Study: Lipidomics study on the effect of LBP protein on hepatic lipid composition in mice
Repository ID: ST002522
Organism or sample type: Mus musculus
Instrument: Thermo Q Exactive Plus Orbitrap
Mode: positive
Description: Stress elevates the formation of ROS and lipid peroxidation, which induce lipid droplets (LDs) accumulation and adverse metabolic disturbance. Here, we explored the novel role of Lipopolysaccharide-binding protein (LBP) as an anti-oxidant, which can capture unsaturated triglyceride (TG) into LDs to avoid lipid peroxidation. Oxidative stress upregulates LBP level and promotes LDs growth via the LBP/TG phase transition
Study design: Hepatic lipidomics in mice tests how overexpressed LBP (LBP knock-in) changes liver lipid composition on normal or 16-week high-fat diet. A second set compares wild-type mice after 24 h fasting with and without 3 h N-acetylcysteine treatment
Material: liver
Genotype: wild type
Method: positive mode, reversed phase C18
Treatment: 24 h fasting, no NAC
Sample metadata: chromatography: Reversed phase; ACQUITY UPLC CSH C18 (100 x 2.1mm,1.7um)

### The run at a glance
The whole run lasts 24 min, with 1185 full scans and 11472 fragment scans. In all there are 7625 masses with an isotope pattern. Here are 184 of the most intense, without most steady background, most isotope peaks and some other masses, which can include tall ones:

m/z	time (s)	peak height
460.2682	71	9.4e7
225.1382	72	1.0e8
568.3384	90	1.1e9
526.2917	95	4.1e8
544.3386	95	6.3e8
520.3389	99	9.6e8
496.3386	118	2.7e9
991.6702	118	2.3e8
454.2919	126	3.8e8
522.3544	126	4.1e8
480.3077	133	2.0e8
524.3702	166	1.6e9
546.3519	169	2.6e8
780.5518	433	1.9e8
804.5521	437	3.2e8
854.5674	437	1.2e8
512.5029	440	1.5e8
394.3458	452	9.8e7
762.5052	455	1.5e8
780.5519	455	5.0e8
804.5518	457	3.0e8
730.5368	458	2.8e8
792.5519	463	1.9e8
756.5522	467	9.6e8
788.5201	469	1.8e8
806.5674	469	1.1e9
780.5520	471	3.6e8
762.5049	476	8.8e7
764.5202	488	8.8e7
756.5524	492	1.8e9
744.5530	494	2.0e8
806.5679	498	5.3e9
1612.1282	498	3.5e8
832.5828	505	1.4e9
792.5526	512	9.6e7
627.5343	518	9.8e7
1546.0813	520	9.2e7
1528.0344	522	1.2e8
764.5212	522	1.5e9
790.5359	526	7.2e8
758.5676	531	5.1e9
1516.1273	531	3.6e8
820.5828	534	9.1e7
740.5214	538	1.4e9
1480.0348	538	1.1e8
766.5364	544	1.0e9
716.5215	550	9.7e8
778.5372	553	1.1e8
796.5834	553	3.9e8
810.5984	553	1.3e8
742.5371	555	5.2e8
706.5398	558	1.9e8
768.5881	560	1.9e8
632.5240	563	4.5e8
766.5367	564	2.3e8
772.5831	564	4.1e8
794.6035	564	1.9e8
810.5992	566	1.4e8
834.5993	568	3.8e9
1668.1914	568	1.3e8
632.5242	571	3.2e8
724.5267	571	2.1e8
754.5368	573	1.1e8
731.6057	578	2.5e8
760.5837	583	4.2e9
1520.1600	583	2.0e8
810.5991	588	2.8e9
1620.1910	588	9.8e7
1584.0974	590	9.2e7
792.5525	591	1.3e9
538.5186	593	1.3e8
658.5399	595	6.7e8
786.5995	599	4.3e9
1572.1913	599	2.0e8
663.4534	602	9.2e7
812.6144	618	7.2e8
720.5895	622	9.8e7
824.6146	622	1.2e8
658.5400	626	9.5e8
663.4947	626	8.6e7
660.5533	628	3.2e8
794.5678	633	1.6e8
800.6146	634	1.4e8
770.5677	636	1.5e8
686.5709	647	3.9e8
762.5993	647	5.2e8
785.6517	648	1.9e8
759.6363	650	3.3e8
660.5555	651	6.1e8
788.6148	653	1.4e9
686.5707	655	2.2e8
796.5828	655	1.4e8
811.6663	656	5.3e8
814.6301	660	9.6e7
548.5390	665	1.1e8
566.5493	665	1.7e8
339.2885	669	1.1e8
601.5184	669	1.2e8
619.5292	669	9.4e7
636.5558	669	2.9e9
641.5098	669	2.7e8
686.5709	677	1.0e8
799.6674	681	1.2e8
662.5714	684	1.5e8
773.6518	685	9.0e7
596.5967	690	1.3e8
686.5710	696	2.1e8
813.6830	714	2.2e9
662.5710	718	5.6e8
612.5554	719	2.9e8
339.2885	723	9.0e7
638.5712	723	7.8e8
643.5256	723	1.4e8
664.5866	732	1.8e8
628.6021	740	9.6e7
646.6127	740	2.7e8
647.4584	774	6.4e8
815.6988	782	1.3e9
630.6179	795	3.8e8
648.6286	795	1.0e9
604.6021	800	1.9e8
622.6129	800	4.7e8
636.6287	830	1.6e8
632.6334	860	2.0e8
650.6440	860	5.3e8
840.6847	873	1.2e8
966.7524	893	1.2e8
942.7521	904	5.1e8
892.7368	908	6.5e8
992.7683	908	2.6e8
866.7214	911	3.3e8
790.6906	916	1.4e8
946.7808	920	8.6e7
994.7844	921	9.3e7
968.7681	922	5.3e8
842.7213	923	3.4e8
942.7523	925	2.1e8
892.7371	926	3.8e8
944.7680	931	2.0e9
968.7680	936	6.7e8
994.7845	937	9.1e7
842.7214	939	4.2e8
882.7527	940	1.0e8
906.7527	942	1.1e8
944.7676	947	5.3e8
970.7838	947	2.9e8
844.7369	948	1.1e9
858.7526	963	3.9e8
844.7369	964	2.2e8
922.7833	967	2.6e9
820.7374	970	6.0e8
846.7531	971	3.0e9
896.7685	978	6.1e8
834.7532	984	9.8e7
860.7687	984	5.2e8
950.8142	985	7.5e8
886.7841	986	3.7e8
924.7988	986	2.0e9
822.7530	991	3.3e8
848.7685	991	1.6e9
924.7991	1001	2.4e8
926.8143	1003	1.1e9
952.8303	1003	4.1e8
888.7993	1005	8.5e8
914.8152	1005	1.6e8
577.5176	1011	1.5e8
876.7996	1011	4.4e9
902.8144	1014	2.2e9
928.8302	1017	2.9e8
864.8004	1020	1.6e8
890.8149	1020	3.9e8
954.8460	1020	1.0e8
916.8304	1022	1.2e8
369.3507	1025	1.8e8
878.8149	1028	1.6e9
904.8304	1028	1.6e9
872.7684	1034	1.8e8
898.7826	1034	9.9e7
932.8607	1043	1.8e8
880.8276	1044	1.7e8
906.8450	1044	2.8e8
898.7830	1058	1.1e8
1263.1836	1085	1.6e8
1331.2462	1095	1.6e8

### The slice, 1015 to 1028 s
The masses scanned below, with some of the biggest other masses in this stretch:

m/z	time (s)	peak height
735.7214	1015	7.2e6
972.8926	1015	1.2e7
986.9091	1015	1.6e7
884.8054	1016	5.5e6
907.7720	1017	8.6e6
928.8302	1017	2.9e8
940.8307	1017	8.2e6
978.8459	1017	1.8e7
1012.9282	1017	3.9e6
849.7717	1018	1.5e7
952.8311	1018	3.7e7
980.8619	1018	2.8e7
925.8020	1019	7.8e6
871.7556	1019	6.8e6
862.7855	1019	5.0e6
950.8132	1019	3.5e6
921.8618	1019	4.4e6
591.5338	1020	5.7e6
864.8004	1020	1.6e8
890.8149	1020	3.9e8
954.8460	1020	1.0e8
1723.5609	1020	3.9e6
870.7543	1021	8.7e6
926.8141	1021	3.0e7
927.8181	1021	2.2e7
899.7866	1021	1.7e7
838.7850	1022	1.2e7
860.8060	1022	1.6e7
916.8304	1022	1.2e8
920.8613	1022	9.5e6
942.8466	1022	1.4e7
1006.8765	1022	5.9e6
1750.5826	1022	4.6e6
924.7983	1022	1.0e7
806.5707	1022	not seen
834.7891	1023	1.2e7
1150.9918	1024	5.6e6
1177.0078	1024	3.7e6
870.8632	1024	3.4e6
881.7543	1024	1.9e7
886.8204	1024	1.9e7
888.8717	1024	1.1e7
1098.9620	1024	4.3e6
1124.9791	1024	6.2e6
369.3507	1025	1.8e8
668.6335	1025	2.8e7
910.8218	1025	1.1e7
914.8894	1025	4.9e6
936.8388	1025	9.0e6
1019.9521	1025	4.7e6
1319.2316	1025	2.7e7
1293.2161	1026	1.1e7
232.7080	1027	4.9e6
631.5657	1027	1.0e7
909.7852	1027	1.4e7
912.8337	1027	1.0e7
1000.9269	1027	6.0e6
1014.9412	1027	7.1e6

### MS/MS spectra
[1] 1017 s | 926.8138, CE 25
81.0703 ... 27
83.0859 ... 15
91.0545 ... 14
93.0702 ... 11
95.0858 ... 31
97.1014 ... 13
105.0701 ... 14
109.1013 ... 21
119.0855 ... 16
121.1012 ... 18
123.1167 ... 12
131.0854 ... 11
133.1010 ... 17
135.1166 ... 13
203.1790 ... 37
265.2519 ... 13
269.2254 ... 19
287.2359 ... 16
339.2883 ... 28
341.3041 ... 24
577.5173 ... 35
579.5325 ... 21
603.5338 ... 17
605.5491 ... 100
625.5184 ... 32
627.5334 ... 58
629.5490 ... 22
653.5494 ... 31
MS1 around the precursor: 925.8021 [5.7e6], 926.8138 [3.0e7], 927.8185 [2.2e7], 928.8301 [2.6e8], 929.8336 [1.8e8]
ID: Tentative composition C59H108NO6+.
Peak assignments: 653.5494 = C43H73O4+ | 629.5490 = C41H73O4+ | 627.5334 = C41H71O4+ | 625.5184 = C41H69O4+ | 605.5491 = C39H73O4+ | 603.5338 = C39H71O4+ | 203.1790 = C15H23+ | 135.1166 = C10H15+ | 133.1010 = C10H13+ | 131.0854 = C10H11+ | 123.1167 = C9H15+ | 121.1012 = C9H13+ | 119.0855 = C9H11+ | 109.1013 = C8H13+ | 105.0701 = C8H9+ | 97.1014 = C7H13+ | 95.0858 = C7H11+ | 93.0702 = C7H9+ | 91.0545 = C7H7+ | 83.0859 = C6H11+ | 81.0703 = C6H9+

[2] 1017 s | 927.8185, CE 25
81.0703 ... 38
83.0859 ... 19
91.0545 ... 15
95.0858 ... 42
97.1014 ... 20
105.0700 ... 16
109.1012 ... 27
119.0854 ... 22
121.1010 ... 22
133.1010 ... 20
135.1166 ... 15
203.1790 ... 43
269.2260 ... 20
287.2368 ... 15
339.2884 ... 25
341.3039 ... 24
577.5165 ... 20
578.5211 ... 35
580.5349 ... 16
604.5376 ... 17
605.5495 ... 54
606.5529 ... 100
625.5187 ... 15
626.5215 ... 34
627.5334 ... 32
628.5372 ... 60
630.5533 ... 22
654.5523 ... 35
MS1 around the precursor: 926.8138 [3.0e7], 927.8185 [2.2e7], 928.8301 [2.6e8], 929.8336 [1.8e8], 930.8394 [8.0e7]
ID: Composition C59H108NO6+; not identified further. What was isolated is the M+1 isotope of that ion.

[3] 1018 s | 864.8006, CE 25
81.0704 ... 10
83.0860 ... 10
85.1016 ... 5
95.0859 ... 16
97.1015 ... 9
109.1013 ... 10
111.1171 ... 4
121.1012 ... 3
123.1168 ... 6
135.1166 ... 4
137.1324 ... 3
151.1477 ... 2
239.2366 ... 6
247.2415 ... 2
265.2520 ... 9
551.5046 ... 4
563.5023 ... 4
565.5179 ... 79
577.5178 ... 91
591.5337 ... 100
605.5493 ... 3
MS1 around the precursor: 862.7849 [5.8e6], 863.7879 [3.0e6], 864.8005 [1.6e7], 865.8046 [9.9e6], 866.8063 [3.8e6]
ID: [M+NH4]+ of TG 51:1, C54H102O6 (rule-based lipid annotation).
Peak assignments: 591.5337 = C38H71O4+ | 577.5178 = C37H69O4+ | 565.5179 = C36H69O4+ | 551.5046 = C35H67O4+ | 265.2520 = C18H33O+ | 239.2366 = C16H31O+ | 123.1168 = C9H15+ | 111.1171 = C8H15+ | 109.1013 = C8H13+ | 97.1015 = C7H13+ | 95.0859 = C7H11+ | 85.1016 = C6H13+ | 83.0860 = C6H11+ | 81.0704 = C6H9+

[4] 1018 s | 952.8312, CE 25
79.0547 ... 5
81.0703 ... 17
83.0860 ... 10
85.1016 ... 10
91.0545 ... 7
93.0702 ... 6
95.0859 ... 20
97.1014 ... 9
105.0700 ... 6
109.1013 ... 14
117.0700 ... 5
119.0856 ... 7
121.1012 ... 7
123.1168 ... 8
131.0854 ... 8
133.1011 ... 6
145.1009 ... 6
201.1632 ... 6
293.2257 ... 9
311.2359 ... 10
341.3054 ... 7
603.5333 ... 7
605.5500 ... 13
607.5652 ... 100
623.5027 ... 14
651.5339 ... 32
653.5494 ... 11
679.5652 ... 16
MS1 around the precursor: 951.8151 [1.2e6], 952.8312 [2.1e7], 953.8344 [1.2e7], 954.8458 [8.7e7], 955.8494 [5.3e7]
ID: Level 3: TG 58:6 | C61H106O6 | [M+NH4]+. Sum composition; the individual chains are not resolved.
Peak assignments: 679.5652 = C45H75O4+ | 653.5494 = C43H73O4+ | 651.5339 = C43H71O4+ | 623.5027 = C41H67O4+ | 607.5652 = C39H75O4+ | 605.5500 = C39H73O4+ | 603.5333 = C39H71O4+ | 341.3054 = C21H41O3+ | 293.2257 = C22H29+ | 201.1632 = C15H21+ | 145.1009 = C11H13+ | 133.1011 = C10H13+ | 131.0854 = C10H11+ | 123.1168 = C9H15+ | 121.1012 = C9H13+ | 119.0856 = C9H11+ | 117.0700 = C9H9+ | 109.1013 = C8H13+ | 105.0700 = C8H9+ | 97.1014 = C7H13+ | 95.0859 = C7H11+ | 93.0702 = C7H9+ | 91.0545 = C7H7+ | 85.1016 = C6H13+ | 83.0860 = C6H11+ | 81.0703 = C6H9+ | 79.0547 = C6H7+

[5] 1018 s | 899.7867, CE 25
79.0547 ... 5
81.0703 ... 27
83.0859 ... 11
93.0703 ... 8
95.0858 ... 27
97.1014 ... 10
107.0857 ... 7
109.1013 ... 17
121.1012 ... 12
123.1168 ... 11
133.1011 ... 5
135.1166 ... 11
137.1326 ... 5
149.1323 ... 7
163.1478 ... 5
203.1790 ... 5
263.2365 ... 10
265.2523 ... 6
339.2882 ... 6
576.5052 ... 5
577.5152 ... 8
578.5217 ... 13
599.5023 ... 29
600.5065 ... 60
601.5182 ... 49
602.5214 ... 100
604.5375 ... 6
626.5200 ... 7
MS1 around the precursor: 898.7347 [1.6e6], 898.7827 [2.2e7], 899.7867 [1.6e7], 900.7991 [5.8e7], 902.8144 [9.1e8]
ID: Composition C57H104NO6+; not identified further. What was isolated is the M+1 isotope of that ion.

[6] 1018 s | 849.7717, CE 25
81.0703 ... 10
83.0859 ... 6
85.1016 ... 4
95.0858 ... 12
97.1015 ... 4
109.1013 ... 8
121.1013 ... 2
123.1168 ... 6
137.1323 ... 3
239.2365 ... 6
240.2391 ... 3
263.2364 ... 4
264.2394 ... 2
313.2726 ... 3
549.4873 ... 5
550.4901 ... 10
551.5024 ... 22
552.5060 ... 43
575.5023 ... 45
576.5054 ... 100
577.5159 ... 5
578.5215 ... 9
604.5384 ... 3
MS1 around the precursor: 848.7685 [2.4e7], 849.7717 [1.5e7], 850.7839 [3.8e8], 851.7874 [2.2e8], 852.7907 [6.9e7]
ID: Composition C53H102NO6+; not identified further. What was isolated is the M+1 isotope of that ion.

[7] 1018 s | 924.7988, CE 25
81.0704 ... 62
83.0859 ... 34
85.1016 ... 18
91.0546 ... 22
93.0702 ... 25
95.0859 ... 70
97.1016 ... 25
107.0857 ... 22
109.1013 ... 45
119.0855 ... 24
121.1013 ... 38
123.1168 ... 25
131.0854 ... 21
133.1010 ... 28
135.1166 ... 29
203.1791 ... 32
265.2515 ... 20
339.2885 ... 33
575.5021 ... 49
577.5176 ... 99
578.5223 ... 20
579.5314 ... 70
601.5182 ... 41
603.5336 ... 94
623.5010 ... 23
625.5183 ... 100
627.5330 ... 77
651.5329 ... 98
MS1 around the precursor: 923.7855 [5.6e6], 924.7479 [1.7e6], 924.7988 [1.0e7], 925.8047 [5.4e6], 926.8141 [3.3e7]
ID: [M+NH4]+ of TG 56:6, C59H102O6 (rule-based lipid annotation).
Peak assignments: 625.5183 = C41H69O4+ | 603.5336 = C39H71O4+ | 601.5182 = C39H69O4+ | 577.5176 = C37H69O4+ | 575.5021 = C37H67O4+ | 203.1791 = C15H23+ | 135.1166 = C10H15+ | 133.1010 = C10H13+ | 131.0854 = C10H11+ | 123.1168 = C9H15+ | 121.1013 = C9H13+ | 119.0855 = C9H11+ | 109.1013 = C8H13+ | 107.0857 = C8H11+ | 97.1016 = C7H13+ | 95.0859 = C7H11+ | 93.0702 = C7H9+ | 91.0546 = C7H7+ | 85.1016 = C6H13+ | 83.0859 = C6H11+ | 81.0704 = C6H9+

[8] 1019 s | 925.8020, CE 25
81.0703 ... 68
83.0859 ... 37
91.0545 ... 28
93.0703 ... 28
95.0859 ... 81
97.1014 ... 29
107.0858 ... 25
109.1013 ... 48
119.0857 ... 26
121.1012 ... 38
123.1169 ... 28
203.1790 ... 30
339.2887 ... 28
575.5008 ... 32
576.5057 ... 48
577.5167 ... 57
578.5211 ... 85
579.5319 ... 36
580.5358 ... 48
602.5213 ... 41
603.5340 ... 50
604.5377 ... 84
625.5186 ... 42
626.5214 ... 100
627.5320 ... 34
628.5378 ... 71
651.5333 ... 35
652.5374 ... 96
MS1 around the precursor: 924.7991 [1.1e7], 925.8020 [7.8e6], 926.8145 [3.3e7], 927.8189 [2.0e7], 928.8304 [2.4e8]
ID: Composition C59H106NO6+; not identified further. What was isolated is the M+1 isotope of that ion.

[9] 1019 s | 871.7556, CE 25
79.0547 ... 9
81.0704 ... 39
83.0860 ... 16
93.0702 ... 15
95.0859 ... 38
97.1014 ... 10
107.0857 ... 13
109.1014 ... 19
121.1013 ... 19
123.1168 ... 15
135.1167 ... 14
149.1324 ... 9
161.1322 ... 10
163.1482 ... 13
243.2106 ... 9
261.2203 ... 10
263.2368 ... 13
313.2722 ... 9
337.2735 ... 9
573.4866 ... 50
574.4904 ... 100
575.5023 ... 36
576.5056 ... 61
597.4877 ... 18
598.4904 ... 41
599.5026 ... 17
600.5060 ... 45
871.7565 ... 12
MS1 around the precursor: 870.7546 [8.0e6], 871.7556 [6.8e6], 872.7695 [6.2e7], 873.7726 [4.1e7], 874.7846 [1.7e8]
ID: Tentative composition C55H100NO6+. What was isolated is the M+1 isotope of that ion.

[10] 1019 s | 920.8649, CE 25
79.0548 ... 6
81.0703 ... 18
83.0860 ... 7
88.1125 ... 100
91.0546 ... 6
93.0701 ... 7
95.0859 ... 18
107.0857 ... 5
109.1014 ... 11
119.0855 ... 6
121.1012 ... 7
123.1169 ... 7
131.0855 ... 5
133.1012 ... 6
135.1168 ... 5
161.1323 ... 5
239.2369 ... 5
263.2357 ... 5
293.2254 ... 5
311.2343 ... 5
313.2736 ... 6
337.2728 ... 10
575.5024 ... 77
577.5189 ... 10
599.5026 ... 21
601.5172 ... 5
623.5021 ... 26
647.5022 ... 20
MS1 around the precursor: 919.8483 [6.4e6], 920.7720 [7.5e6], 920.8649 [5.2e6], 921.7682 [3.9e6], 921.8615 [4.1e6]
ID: Tentative composition C58H114NO6+. A better scan would help confirm this. The spectrum may be mixed.
Peak assignments: 577.5189 = C37H69O4+ | 313.2736 = C19H37O3+ | 239.2369 = C16H31O+ | 161.1323 = C12H17+ | 135.1168 = C10H15+ | 133.1012 = C10H13+ | 131.0855 = C10H11+ | 123.1169 = C9H15+ | 121.1012 = C9H13+ | 119.0855 = C9H11+ | 109.1014 = C8H13+ | 107.0857 = C8H11+ | 95.0859 = C7H11+ | 93.0701 = C7H9+ | 91.0546 = C7H7+ | 83.0860 = C6H11+ | 81.0703 = C6H9+ | 79.0548 = C6H7+

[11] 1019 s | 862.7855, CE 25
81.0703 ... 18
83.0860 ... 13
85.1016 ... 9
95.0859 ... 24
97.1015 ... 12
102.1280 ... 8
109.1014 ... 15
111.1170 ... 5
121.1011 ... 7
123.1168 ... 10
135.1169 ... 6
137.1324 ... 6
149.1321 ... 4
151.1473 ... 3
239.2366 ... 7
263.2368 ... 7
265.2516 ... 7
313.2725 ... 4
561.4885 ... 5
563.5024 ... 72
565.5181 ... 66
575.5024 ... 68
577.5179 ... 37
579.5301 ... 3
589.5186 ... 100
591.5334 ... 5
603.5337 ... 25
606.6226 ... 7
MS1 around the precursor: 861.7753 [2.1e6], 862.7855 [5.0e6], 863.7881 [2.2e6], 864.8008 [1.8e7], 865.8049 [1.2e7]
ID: triacylglycerol; TG 51:2; C54H100O6; [M+NH4]+.
Peak assignments: 606.6226 = C40H80NO2+ | 603.5337 = C39H71O4+ | 591.5334 = C38H71O4+ | 589.5186 = C38H69O4+ | 577.5179 = C37H69O4+ | 575.5024 = C37H67O4+ | 565.5181 = C36H69O4+ | 563.5024 = C36H67O4+ | 561.4885 = C36H65O4+ | 263.2368 = C18H31O+ | 239.2366 = C16H31O+ | 137.1324 = C10H17+ | 135.1169 = C10H15+ | 123.1168 = C9H15+ | 121.1011 = C9H13+ | 111.1170 = C8H15+ | 109.1014 = C8H13+ | 102.1280 = C6H16N+ | 97.1015 = C7H13+ | 95.0859 = C7H11+ | 85.1016 = C6H13+ | 83.0860 = C6H11+ | 81.0703 = C6H9+

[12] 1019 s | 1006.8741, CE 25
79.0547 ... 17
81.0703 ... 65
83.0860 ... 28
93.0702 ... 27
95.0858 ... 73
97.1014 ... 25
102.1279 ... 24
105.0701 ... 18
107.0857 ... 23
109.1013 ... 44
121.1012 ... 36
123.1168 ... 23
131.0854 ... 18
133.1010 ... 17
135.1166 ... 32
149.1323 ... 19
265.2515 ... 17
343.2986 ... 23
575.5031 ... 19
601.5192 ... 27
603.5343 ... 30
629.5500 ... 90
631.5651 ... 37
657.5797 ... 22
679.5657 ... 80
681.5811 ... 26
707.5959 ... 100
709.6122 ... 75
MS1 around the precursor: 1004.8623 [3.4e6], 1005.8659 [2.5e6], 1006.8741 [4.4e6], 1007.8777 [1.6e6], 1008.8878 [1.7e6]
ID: Composition C65H116NO6+; not identified further.
Peak assignments: 709.6122 = C47H81O4+ | 707.5959 = C47H79O4+ | 681.5811 = C45H77O4+ | 679.5657 = C45H75O4+ | 631.5651 = C41H75O4+ | 629.5500 = C41H73O4+ | 603.5343 = C39H71O4+ | 601.5192 = C39H69O4+ | 575.5031 = C37H67O4+ | 343.2986 = C24H39O+ | 149.1323 = C11H17+ | 135.1166 = C10H15+ | 133.1010 = C10H13+ | 131.0854 = C10H11+ | 123.1168 = C9H15+ | 121.1012 = C9H13+ | 109.1013 = C8H13+ | 107.0857 = C8H11+ | 105.0701 = C8H9+ | 97.1014 = C7H13+ | 95.0858 = C7H11+ | 93.0702 = C7H9+ | 83.0860 = C6H11+ | 81.0703 = C6H9+ | 79.0547 = C6H7+

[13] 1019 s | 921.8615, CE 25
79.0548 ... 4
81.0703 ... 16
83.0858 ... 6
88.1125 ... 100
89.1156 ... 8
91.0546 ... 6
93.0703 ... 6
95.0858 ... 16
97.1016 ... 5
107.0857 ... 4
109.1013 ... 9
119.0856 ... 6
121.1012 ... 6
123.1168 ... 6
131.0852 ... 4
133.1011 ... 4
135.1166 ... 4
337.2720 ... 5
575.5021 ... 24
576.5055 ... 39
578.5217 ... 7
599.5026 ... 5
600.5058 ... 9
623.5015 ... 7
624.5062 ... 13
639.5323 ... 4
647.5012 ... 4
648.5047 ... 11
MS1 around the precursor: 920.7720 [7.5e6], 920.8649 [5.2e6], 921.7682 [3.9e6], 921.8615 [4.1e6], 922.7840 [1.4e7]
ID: Tentative composition C58H114NO6+. What was isolated is the M+1 isotope of that ion.

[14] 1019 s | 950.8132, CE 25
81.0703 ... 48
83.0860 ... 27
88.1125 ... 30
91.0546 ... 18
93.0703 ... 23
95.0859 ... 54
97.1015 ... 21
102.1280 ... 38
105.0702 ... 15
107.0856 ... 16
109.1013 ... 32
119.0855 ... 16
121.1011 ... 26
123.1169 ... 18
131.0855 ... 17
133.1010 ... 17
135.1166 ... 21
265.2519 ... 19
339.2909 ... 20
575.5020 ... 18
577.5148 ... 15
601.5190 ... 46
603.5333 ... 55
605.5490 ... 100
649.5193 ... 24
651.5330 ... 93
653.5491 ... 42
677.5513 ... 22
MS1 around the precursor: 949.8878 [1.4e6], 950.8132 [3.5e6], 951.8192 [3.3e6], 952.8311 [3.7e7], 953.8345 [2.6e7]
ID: Composition C61H108NO6+; not identified further.
Peak assignments: 677.5513 = C45H73O4+ | 653.5491 = C43H73O4+ | 649.5193 = C43H69O4+ | 605.5490 = C39H73O4+ | 603.5333 = C39H71O4+ | 601.5190 = C39H69O4+ | 575.5020 = C37H67O4+ | 339.2909 = C21H39O3+ | 265.2519 = C18H33O+ | 135.1166 = C10H15+ | 133.1010 = C10H13+ | 131.0855 = C10H11+ | 123.1169 = C9H15+ | 121.1011 = C9H13+ | 119.0855 = C9H11+ | 109.1013 = C8H13+ | 107.0856 = C8H11+ | 105.0702 = C8H9+ | 97.1015 = C7H13+ | 95.0859 = C7H11+ | 93.0703 = C7H9+ | 91.0546 = C7H7+ | 83.0860 = C6H11+ | 81.0703 = C6H9+

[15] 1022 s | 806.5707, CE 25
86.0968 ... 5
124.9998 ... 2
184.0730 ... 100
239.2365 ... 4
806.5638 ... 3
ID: Lipid: PC 38:6 (C46H80NO8P, [M+H]+).
Peak assignments: 806.5638 = C46H81NO8P+ precursor | 184.0730 = C5H15NO4P+ | 86.0968 = C5H12N+

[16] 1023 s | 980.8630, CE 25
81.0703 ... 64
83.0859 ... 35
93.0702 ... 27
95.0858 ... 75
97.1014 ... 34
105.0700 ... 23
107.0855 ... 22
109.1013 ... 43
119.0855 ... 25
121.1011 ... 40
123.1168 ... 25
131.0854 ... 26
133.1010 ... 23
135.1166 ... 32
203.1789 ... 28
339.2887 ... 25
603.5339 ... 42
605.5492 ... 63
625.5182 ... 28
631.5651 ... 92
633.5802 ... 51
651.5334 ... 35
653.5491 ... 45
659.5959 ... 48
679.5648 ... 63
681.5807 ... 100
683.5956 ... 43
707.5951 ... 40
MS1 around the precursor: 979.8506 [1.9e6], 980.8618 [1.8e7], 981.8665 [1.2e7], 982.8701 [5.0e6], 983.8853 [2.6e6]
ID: Tentative composition C61H115NNaO6+. This ion alone may not settle the call.
Peak assignments: 707.5951 = C45H80NaO4+ | 681.5807 = C43H78NaO4+ | 679.5648 = C43H76NaO4+ | 653.5491 = C41H74NaO4+ | 651.5334 = C41H72NaO4+ | 625.5182 = C39H70NaO4+ | 203.1789 = C15H23+ | 135.1166 = C10H15+ | 133.1010 = C10H13+ | 131.0854 = C10H11+ | 123.1168 = C9H15+ | 121.1011 = C9H13+ | 119.0855 = C9H11+ | 109.1013 = C8H13+ | 107.0855 = C8H11+ | 105.0700 = C8H9+ | 97.1014 = C7H13+ | 95.0858 = C7H11+ | 93.0702 = C7H9+ | 83.0859 = C6H11+ | 81.0703 = C6H9+

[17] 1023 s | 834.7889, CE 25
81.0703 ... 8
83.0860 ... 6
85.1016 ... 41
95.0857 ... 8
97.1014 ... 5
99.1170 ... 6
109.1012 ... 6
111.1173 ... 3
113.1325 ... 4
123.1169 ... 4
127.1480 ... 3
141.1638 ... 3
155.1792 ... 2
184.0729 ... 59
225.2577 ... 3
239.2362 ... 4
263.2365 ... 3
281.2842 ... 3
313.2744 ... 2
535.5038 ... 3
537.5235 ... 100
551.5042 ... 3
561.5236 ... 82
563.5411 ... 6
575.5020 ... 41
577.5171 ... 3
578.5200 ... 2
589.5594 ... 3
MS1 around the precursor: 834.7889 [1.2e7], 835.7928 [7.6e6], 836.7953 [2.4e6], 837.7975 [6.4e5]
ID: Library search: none. No confident formula. Fragments with one fitting formula: 109.1012 C8H13+, 99.1170 C7H15+, 97.1014 C7H13+, 95.0857 C7H11+, 85.1016 C6H13+, 83.0860 C6H11+, 81.0703 C6H9+.

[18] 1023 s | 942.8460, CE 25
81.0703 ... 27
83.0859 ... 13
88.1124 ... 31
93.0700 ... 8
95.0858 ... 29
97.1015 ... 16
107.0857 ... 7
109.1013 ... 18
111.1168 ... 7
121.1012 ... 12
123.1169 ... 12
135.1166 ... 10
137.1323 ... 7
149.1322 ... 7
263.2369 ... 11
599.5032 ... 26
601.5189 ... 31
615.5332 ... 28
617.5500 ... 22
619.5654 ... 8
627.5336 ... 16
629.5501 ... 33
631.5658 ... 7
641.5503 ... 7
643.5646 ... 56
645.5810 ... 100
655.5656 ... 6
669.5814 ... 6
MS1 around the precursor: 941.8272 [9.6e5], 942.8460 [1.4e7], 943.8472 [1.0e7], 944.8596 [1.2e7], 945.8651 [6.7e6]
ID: Composition C60H112NO6+; not identified further.
Peak assignments: 669.5814 = C44H77O4+ | 655.5656 = C43H75O4+ | 645.5810 = C42H77O4+ | 643.5646 = C42H75O4+ | 641.5503 = C42H73O4+ | 631.5658 = C41H75O4+ | 629.5501 = C41H73O4+ | 627.5336 = C41H71O4+ | 619.5654 = C40H75O4+ | 617.5500 = C40H73O4+ | 615.5332 = C40H71O4+ | 601.5189 = C39H69O4+ | 599.5032 = C39H67O4+ | 263.2369 = C18H31O+ | 149.1322 = C11H17+ | 137.1323 = C10H17+ | 135.1166 = C10H15+ | 123.1169 = C9H15+ | 121.1012 = C9H13+ | 111.1168 = C8H15+ | 109.1013 = C8H13+ | 107.0857 = C8H11+ | 97.1015 = C7H13+ | 95.0858 = C7H11+ | 93.0700 = C7H9+ | 83.0859 = C6H11+ | 81.0703 = C6H9+

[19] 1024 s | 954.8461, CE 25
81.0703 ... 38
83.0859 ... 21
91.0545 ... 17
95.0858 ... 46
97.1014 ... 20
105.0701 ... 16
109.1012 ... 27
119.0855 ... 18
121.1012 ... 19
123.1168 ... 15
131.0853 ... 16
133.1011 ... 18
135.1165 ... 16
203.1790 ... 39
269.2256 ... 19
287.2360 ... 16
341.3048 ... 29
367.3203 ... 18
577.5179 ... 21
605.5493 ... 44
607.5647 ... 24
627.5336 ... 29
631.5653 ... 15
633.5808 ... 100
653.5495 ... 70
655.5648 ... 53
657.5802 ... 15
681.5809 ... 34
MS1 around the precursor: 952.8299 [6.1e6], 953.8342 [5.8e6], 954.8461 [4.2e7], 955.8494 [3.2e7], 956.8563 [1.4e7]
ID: [M+NH4]+ of TG 58:5, C61H108O6 (rule-based lipid annotation).
Peak assignments: 681.5809 = C45H77O4+ | 657.5802 = C43H77O4+ | 655.5648 = C43H75O4+ | 653.5495 = C43H73O4+ | 633.5808 = C41H77O4+ | 631.5653 = C41H75O4+ | 627.5336 = C41H71O4+ | 607.5647 = C39H75O4+ | 605.5493 = C39H73O4+ | 577.5179 = C37H69O4+ | 367.3203 = C23H43O3+ | 341.3048 = C21H41O3+ | 203.1790 = C15H23+ | 135.1165 = C10H15+ | 133.1011 = C10H13+ | 131.0853 = C10H11+ | 123.1168 = C9H15+ | 121.1012 = C9H13+ | 119.0855 = C9H11+ | 109.1012 = C8H13+ | 105.0701 = C8H9+ | 97.1014 = C7H13+ | 95.0858 = C7H11+ | 91.0545 = C7H7+ | 83.0859 = C6H11+ | 81.0703 = C6H9+

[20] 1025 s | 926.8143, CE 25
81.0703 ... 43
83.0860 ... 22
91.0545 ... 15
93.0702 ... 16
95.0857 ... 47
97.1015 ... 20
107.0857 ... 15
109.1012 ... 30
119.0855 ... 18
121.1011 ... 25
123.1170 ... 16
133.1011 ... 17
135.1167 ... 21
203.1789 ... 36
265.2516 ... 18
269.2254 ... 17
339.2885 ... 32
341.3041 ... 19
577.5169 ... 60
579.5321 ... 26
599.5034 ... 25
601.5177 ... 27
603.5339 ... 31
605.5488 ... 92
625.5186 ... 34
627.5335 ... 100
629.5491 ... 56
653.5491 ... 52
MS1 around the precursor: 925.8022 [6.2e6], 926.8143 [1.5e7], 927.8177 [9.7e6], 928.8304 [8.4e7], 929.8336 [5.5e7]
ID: Lipid: TG 56:5 (C59H104O6, [M+NH4]+).
Peak assignments: 653.5491 = C43H73O4+ | 629.5491 = C41H73O4+ | 627.5335 = C41H71O4+ | 625.5186 = C41H69O4+ | 605.5488 = C39H73O4+ | 603.5339 = C39H71O4+ | 601.5177 = C39H69O4+ | 599.5034 = C39H67O4+ | 341.3041 = C21H41O3+ | 339.2885 = C21H39O3+ | 203.1789 = C15H23+ | 135.1167 = C10H15+ | 133.1011 = C10H13+ | 123.1170 = C9H15+ | 121.1011 = C9H13+ | 119.0855 = C9H11+ | 109.1012 = C8H13+ | 107.0857 = C8H11+ | 97.1015 = C7H13+ | 95.0857 = C7H11+ | 93.0702 = C7H9+ | 91.0545 = C7H7+ | 83.0860 = C6H11+ | 81.0703 = C6H9+

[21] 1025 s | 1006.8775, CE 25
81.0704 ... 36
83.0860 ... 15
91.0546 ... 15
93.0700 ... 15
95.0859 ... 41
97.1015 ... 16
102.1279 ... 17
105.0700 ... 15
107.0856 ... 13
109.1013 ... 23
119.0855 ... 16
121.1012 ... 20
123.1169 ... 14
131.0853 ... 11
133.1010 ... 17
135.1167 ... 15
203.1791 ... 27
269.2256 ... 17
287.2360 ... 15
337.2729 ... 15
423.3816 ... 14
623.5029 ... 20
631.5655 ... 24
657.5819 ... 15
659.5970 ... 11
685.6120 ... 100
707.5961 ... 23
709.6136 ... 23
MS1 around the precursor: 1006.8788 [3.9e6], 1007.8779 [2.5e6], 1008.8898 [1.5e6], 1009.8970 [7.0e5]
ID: Composition C65H116NO6+; not identified further.
Peak assignments: 709.6136 = C47H81O4+ | 707.5961 = C47H79O4+ | 685.6120 = C45H81O4+ | 659.5970 = C43H79O4+ | 657.5819 = C43H77O4+ | 631.5655 = C41H75O4+ | 623.5029 = C41H67O4+ | 337.2729 = C21H37O3+ | 203.1791 = C15H23+ | 135.1167 = C10H15+ | 133.1010 = C10H13+ | 131.0853 = C10H11+ | 123.1169 = C9H15+ | 121.1012 = C9H13+ | 119.0855 = C9H11+ | 109.1013 = C8H13+ | 107.0856 = C8H11+ | 105.0700 = C8H9+ | 97.1015 = C7H13+ | 95.0859 = C7H11+ | 93.0700 = C7H9+ | 91.0546 = C7H7+ | 83.0860 = C6H11+ | 81.0704 = C6H9+

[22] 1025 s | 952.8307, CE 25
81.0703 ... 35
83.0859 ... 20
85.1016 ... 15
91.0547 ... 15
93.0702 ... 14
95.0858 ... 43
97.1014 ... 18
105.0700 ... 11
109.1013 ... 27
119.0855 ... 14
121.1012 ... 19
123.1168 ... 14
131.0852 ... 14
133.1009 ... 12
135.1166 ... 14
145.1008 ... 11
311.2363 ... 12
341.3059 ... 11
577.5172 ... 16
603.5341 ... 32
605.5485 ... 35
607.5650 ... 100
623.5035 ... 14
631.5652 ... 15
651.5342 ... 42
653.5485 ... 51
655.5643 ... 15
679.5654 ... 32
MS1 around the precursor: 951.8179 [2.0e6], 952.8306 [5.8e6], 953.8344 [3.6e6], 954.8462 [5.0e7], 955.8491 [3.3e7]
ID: Ion C61H110NO6+, likely [M+NH4]+ of C61H106O6; structure open.
Peak assignments: 679.5654 = C45H75O4+ | 655.5643 = C43H75O4+ | 651.5342 = C43H71O4+ | 631.5652 = C41H75O4+ | 623.5035 = C41H67O4+ | 607.5650 = C39H75O4+ | 603.5341 = C39H71O4+ | 341.3059 = C21H41O3+ | 311.2363 = C22H31O+ | 145.1008 = C11H13+ | 135.1166 = C10H15+ | 133.1009 = C10H13+ | 131.0852 = C10H11+ | 123.1168 = C9H15+ | 121.1012 = C9H13+ | 119.0855 = C9H11+ | 109.1013 = C8H13+ | 105.0700 = C8H9+ | 97.1014 = C7H13+ | 95.0858 = C7H11+ | 93.0702 = C7H9+ | 91.0547 = C7H7+ | 85.1016 = C6H13+ | 83.0859 = C6H11+ | 81.0703 = C6H9+

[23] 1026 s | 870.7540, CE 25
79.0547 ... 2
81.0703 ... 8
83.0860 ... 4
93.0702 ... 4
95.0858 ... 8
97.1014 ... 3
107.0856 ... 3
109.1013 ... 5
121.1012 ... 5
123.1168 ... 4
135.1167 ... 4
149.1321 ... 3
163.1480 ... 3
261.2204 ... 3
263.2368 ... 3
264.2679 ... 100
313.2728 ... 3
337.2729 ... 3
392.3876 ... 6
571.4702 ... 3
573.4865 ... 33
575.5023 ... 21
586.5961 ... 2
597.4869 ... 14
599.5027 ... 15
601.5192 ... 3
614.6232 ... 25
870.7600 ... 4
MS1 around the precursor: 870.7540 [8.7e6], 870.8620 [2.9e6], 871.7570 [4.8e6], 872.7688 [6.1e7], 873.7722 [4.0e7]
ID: Composition C55H100NO6+; not identified further. Class: Glycerolipids.
Peak assignments: 870.7600 = C55H100NO6+ precursor | 614.6232 = C42H80NO+ | 599.5027 = C39H67O4+ | 597.4869 = C39H65O4+ | 575.5023 = C37H67O4+ | 573.4865 = C37H65O4+ | 264.2679 = C18H34N+ | 121.1012 = C9H13+ | 109.1013 = C8H13+ | 95.0858 = C7H11+ | 81.0703 = C6H9+

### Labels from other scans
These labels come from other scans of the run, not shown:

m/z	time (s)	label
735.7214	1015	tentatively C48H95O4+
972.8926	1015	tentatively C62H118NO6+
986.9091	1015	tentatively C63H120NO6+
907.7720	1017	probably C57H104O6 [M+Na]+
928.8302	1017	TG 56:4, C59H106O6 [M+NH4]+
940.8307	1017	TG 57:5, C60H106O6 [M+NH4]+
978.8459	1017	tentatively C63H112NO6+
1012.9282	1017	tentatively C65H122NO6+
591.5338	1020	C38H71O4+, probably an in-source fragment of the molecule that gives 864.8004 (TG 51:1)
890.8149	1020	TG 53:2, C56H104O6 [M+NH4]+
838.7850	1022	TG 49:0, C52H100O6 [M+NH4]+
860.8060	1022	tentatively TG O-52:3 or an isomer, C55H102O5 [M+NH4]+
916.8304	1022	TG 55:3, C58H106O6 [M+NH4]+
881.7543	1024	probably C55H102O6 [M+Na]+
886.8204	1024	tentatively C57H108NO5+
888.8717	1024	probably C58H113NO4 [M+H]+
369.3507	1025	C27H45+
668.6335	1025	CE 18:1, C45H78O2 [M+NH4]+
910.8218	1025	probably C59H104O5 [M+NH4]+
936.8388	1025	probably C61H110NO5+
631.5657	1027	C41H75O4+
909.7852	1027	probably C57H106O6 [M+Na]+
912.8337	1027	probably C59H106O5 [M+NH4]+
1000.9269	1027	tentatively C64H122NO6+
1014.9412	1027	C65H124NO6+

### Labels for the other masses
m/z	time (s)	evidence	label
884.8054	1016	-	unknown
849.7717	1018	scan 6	perhaps an isotope peak of C53H102NO6+
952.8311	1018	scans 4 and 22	TG 58:6, C61H106O6 [M+NH4]+
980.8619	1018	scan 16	tentatively C61H115NNaO6+
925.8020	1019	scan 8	perhaps an isotope peak of C59H106NO6+
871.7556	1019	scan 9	perhaps an isotope peak of C55H100NO6+
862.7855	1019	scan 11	TG 51:2, C54H100O6 [M+NH4]+
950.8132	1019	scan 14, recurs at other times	C61H108NO6+ (perhaps background, or a peak's tail)
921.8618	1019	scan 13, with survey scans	probably an isotope peak of 920.8613
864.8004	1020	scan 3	TG 51:1, C54H102O6 [M+NH4]+
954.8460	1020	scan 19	TG 58:5, C61H108O6 [M+NH4]+
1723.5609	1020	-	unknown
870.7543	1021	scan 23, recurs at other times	C55H100NO6+ (perhaps background, or a peak's tail)
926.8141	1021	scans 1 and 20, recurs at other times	TG 56:5, C59H104O6 [M+NH4]+ (perhaps background, or a peak's tail)
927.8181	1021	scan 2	perhaps an isotope peak of C59H108NO6+
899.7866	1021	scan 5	perhaps an isotope peak of C57H104NO6+
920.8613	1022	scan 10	tentatively C58H114NO6+ (the spectrum may be mixed)
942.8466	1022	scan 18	C60H112NO6+
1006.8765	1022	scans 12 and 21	C65H116NO6+
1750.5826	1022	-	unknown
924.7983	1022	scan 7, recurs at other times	TG 56:6, C59H102O6 [M+NH4]+ (perhaps background, or a peak's tail)
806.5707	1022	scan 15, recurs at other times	PC 38:6, C46H80NO8P [M+H]+ (not in the survey scan, so doubtful) (perhaps background, or a peak's tail)
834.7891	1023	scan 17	unknown
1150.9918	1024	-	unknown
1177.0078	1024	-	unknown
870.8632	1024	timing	probably [M+H-H2O]+ of the molecule that gives 888.8717 (C58H113NO4)
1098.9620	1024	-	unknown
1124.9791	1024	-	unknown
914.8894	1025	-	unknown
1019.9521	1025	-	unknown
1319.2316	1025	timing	probably [2M+NH4]+ of the molecule that gives 668.6335 (CE 18:1)
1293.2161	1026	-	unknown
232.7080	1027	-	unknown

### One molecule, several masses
- At 1020 s, 2 masses probably come from one molecule, TG 51:1 (C54H102O6): 864.8004 [M+NH4]+ and 591.5338 fragment.
- At 1024 s, 2 masses probably come from one molecule, C58H113NO4: 888.8717 [M+H]+ and 870.8632 [M+H-H2O]+.
- At 1025 s, 2 masses probably come from one molecule, CE 18:1 (C45H78O2): 668.6335 [M+NH4]+ and 1319.2316 [2M+NH4]+.